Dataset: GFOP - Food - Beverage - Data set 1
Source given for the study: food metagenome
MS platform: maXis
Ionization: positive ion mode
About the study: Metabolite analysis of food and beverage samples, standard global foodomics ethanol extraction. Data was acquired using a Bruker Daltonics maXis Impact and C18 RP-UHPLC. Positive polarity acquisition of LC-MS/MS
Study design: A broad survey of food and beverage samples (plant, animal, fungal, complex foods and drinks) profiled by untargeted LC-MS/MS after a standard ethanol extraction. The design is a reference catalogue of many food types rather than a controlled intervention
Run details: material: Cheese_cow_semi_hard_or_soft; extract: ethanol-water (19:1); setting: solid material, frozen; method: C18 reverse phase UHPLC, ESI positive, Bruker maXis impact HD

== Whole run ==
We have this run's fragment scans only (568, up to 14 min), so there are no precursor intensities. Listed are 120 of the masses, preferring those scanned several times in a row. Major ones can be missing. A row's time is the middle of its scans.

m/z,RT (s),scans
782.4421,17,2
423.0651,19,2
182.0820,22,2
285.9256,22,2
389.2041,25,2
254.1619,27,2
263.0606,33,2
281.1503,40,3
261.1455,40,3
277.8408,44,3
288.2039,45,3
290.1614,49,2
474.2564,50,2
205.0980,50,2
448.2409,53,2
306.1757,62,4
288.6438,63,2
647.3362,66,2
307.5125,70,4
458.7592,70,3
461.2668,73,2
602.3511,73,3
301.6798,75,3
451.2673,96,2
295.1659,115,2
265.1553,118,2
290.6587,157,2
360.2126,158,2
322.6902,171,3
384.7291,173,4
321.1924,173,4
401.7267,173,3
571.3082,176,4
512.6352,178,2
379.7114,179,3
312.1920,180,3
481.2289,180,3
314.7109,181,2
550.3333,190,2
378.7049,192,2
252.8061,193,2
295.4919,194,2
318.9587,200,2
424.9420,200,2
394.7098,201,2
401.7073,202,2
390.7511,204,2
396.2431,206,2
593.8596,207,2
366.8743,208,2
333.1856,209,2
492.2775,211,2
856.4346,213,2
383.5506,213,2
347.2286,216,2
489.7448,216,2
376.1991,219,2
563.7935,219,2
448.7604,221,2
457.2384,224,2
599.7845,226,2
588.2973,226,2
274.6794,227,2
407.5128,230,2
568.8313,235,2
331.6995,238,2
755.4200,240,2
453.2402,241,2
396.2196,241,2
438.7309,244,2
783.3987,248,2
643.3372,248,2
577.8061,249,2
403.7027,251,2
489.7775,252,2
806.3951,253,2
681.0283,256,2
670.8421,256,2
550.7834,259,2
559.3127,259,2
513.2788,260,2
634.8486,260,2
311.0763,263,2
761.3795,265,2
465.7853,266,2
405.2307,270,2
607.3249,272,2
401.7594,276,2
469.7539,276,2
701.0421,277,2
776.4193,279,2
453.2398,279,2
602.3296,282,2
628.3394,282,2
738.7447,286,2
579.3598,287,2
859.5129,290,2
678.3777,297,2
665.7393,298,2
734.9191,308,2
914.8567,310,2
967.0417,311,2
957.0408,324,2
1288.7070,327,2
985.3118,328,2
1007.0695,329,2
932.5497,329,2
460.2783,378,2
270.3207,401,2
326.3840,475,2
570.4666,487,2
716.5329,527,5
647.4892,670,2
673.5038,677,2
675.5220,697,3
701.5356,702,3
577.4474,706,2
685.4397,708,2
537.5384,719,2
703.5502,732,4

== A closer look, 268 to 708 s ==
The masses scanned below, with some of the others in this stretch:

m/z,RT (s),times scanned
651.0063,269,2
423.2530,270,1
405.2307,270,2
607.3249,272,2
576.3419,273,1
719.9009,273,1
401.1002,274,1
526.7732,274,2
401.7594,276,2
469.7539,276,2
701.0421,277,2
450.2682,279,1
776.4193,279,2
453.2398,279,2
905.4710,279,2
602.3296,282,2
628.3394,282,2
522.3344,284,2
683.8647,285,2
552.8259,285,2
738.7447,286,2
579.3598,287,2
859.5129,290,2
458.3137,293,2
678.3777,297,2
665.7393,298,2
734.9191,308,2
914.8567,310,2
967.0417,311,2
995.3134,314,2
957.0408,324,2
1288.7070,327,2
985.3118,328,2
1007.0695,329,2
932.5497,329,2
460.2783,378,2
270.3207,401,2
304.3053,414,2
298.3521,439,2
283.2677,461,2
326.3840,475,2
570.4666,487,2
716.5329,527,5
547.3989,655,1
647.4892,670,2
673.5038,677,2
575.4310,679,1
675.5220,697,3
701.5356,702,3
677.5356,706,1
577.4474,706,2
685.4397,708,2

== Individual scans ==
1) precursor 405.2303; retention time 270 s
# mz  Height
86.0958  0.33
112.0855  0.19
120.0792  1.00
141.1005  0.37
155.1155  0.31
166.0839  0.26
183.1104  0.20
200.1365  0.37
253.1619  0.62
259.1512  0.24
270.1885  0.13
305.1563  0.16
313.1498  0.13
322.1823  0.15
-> Fragments with one fitting formula: 86.0958 C5H12N+. Commonly read as 86.0958 (leucine or isoleucine immonium), though other structures fit. No formula scored well. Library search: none.

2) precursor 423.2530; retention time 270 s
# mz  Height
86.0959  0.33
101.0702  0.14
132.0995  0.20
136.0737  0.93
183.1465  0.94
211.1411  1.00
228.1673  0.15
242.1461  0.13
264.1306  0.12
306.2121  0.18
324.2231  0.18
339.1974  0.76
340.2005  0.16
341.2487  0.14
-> Fragments with one fitting formula: 101.0702 C4H9N2O+, 86.0959 C5H12N+. Commonly read as 86.0959 (leucine or isoleucine immonium), though other structures fit. No formula scored well. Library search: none.

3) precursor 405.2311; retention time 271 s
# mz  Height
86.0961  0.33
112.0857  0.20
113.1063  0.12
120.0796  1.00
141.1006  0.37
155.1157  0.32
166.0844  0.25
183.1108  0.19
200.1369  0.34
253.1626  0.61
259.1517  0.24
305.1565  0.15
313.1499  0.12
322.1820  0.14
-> Fragments with one fitting formula: 113.1063 C6H13N2+, 86.0961 C5H12N+. Commonly read as 86.0961 (leucine or isoleucine immonium), though other structures fit. No formula scored well. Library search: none.

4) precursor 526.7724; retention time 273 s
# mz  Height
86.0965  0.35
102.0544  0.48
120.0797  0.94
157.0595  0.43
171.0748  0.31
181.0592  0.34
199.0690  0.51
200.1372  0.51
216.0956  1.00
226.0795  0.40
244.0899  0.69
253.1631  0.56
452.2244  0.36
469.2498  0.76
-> Fragments with one fitting formula: 102.0544 C4H8NO2+, 86.0965 C5H12N+. Commonly read as 86.0965 (leucine or isoleucine immonium), though other structures fit. No formula scored well. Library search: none.

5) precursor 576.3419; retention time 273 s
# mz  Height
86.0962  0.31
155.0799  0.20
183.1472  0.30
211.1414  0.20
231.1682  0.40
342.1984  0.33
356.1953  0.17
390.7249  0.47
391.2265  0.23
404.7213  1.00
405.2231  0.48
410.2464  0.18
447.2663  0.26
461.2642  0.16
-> Fragments with one fitting formula: 86.0962 C5H12N+. Commonly read as 86.0962 (leucine or isoleucine immonium), though other structures fit. No formula scored well. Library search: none.

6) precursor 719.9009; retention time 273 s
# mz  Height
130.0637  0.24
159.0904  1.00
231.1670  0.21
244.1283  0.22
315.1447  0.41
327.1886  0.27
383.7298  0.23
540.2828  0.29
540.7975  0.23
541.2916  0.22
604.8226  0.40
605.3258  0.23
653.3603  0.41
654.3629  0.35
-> No formula scored well. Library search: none.

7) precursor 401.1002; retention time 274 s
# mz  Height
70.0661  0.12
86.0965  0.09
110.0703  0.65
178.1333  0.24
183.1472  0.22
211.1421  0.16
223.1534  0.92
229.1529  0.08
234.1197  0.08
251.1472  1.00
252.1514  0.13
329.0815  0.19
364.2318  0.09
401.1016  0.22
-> Fragments with one fitting formula: 86.0965 C5H12N+, 70.0661 C4H8N+. No formula scored well. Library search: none.

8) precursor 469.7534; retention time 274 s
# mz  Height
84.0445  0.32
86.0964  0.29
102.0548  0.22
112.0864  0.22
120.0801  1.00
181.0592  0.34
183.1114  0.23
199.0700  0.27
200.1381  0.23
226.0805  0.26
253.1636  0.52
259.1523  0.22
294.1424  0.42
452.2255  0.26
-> Fragments with one fitting formula: 120.0801 C8H10N+, 112.0864 C5H10N3+, 102.0548 C4H8NO2+, 86.0964 C5H12N+, 84.0445 C4H6NO+. Commonly read as 120.0801 (phenylalanine immonium), 86.0964 (leucine or isoleucine immonium), 84.0445 (glutamate or glutamine fragment), though other structures fit. No formula scored well. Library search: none.

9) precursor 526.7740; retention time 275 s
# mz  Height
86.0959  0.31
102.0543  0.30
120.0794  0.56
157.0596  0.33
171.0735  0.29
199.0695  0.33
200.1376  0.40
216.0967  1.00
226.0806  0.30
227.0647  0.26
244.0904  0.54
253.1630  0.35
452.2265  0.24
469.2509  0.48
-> Fragments with one fitting formula: 102.0543 C4H8NO2+, 86.0959 C5H12N+. Commonly read as 86.0959 (leucine or isoleucine immonium), though other structures fit. No formula scored well. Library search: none.

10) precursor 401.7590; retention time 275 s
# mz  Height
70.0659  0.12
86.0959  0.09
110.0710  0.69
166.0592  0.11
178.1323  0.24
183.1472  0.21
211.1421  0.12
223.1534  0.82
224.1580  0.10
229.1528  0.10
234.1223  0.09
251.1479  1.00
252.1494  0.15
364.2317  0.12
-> Fragments with one fitting formula: 110.0710 C5H8N3+, 86.0959 C5H12N+, 70.0659 C4H8N+. Commonly read as 110.0710 (histidine immonium), though other structures fit. No formula scored well. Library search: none.

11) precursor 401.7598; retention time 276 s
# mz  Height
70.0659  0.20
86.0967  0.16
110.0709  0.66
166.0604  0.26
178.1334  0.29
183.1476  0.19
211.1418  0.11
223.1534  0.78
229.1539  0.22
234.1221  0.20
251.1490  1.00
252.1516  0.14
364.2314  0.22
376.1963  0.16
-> Fragments with one fitting formula: 110.0709 C5H8N3+, 86.0967 C5H12N+, 70.0659 C4H8N+. Commonly read as 110.0709 (histidine immonium), 86.0967 (leucine or isoleucine immonium), 70.0659 (proline immonium), though other structures fit. No formula scored well. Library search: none.

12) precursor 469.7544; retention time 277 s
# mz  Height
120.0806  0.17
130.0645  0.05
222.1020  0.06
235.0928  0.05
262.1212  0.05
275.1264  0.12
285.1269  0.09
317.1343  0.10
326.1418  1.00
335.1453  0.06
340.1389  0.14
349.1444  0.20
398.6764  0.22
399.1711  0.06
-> Fragments with one fitting formula: 130.0645 C9H8N+, 120.0806 C8H10N+. Commonly read as 120.0806 (phenylalanine immonium), though other structures fit. No formula scored well. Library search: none.

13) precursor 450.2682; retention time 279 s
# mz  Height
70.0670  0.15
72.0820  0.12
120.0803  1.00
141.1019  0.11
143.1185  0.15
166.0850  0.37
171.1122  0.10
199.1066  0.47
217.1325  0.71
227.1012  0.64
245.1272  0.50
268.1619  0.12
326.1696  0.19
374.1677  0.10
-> Fragments with one fitting formula: 143.1185 C7H15N2O+, 120.0803 C8H10N+. Commonly read as 120.0803 (phenylalanine immonium), though other structures fit. No formula scored well. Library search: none.

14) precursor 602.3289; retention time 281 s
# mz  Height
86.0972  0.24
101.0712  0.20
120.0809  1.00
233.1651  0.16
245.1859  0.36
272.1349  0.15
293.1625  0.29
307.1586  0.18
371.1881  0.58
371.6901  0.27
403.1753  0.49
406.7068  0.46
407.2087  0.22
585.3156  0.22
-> Fragments with one fitting formula: 120.0809 C8H10N+, 101.0712 C4H9N2O+, 86.0972 C5H12N+. Commonly read as 120.0809 (phenylalanine immonium), 86.0972 (leucine or isoleucine immonium), though other structures fit. No formula scored well. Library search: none.

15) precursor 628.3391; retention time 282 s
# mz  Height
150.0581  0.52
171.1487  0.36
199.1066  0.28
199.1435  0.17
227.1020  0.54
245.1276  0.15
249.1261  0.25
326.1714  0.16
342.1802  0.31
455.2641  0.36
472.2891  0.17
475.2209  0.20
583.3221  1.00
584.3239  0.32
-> No formula scored well. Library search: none.

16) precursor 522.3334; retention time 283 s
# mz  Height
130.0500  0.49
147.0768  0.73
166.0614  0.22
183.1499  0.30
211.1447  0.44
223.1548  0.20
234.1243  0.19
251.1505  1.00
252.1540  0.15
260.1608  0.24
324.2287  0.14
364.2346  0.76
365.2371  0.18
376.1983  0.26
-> Fragments with one fitting formula: 130.0500 C5H8NO3+. No formula scored well. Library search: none.

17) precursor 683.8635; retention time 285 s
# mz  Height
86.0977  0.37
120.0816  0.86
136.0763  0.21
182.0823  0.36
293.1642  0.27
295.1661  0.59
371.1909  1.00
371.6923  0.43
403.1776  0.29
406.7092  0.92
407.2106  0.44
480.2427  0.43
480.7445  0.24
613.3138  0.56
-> Fragments with one fitting formula: 136.0763 C8H10NO+, 120.0816 C8H10N+. Commonly read as 136.0763 (tyrosine immonium), 120.0816 (phenylalanine immonium), though other structures fit. No formula scored well. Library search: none.

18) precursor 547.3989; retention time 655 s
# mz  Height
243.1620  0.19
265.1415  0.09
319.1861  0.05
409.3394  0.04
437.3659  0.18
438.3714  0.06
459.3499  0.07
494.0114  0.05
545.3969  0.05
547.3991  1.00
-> The ion is C31H56NaO6+. Another ion of the same compound would help confirm this.

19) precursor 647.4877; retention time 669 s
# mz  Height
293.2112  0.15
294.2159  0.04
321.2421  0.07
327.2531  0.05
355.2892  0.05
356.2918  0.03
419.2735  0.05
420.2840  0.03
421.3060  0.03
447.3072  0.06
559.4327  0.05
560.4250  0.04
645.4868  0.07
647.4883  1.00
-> Ion formula probably C37H68NaO7+. This scan alone may not settle the call.
Fragment ions: 447.3072 = C25H44NaO5+; 327.2531 = C19H35O4+; 293.2112 = C18H29O3+

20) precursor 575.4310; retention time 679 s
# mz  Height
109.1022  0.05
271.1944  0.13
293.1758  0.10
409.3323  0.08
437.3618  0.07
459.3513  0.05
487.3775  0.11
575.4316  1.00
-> The ion is C33H60NaO6+. Likely class: Glycerolipids.
Fragment ions: 575.4316 = C33H60NaO6+ precursor; 409.3323 = C25H45O4+; 293.1758 = C17H25O4+; 109.1022 = C8H13+

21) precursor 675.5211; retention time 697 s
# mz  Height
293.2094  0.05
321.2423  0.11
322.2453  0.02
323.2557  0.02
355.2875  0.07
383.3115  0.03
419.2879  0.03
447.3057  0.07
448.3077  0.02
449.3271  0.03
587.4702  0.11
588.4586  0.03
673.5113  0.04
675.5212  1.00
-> Ion formula probably C39H72NaO7+.
Fragment ions: 675.5212 = C39H72NaO7+ precursor; 587.4702 = C37H63O5+; 449.3271 = C27H45O5+; 447.3057 = C25H44NaO5+; 383.3115 = C21H44NaO4+; 323.2557 = C18H36NaO3+; 321.2423 = C20H33O3+

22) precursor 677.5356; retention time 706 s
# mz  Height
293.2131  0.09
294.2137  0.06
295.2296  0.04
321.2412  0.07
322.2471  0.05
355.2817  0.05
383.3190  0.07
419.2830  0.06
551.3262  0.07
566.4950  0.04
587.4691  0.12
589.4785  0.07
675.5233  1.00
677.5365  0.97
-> The ion is C39H74NaO7+. This scan alone may not settle the call.

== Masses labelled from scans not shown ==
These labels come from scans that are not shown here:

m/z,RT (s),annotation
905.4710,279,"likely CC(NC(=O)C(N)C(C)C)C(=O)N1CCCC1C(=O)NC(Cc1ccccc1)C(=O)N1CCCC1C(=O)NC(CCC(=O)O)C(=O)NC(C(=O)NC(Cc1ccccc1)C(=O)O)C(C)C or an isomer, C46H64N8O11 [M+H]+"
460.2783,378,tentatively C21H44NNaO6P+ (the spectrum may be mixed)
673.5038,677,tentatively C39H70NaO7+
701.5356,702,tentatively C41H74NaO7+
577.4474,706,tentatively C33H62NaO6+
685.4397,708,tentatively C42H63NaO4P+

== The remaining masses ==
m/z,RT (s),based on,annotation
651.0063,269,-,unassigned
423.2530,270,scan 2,unassigned
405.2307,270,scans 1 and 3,unassigned
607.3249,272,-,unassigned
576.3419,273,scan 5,unassigned
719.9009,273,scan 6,unassigned
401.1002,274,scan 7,unassigned
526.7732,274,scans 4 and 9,unassigned
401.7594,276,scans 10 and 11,unassigned
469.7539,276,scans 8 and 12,unassigned
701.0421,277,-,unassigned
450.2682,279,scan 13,unassigned
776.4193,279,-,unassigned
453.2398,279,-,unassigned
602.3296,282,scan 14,unassigned
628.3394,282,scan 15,unassigned
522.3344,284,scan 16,unassigned
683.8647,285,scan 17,unassigned
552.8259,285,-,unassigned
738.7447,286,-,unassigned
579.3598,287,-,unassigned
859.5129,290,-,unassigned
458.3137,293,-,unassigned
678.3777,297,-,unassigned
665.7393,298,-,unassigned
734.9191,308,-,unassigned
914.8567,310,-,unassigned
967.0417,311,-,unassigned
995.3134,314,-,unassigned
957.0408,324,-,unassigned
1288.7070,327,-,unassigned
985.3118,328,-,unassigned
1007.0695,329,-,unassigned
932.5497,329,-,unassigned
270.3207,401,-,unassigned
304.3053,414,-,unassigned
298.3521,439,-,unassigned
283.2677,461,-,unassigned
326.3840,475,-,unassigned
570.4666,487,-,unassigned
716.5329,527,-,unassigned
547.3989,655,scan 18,probably C31H56NaO6+
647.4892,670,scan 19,tentatively C37H68NaO7+
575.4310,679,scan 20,C33H60NaO6+
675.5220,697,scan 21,tentatively C39H72NaO7+
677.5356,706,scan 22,probably C39H74NaO7+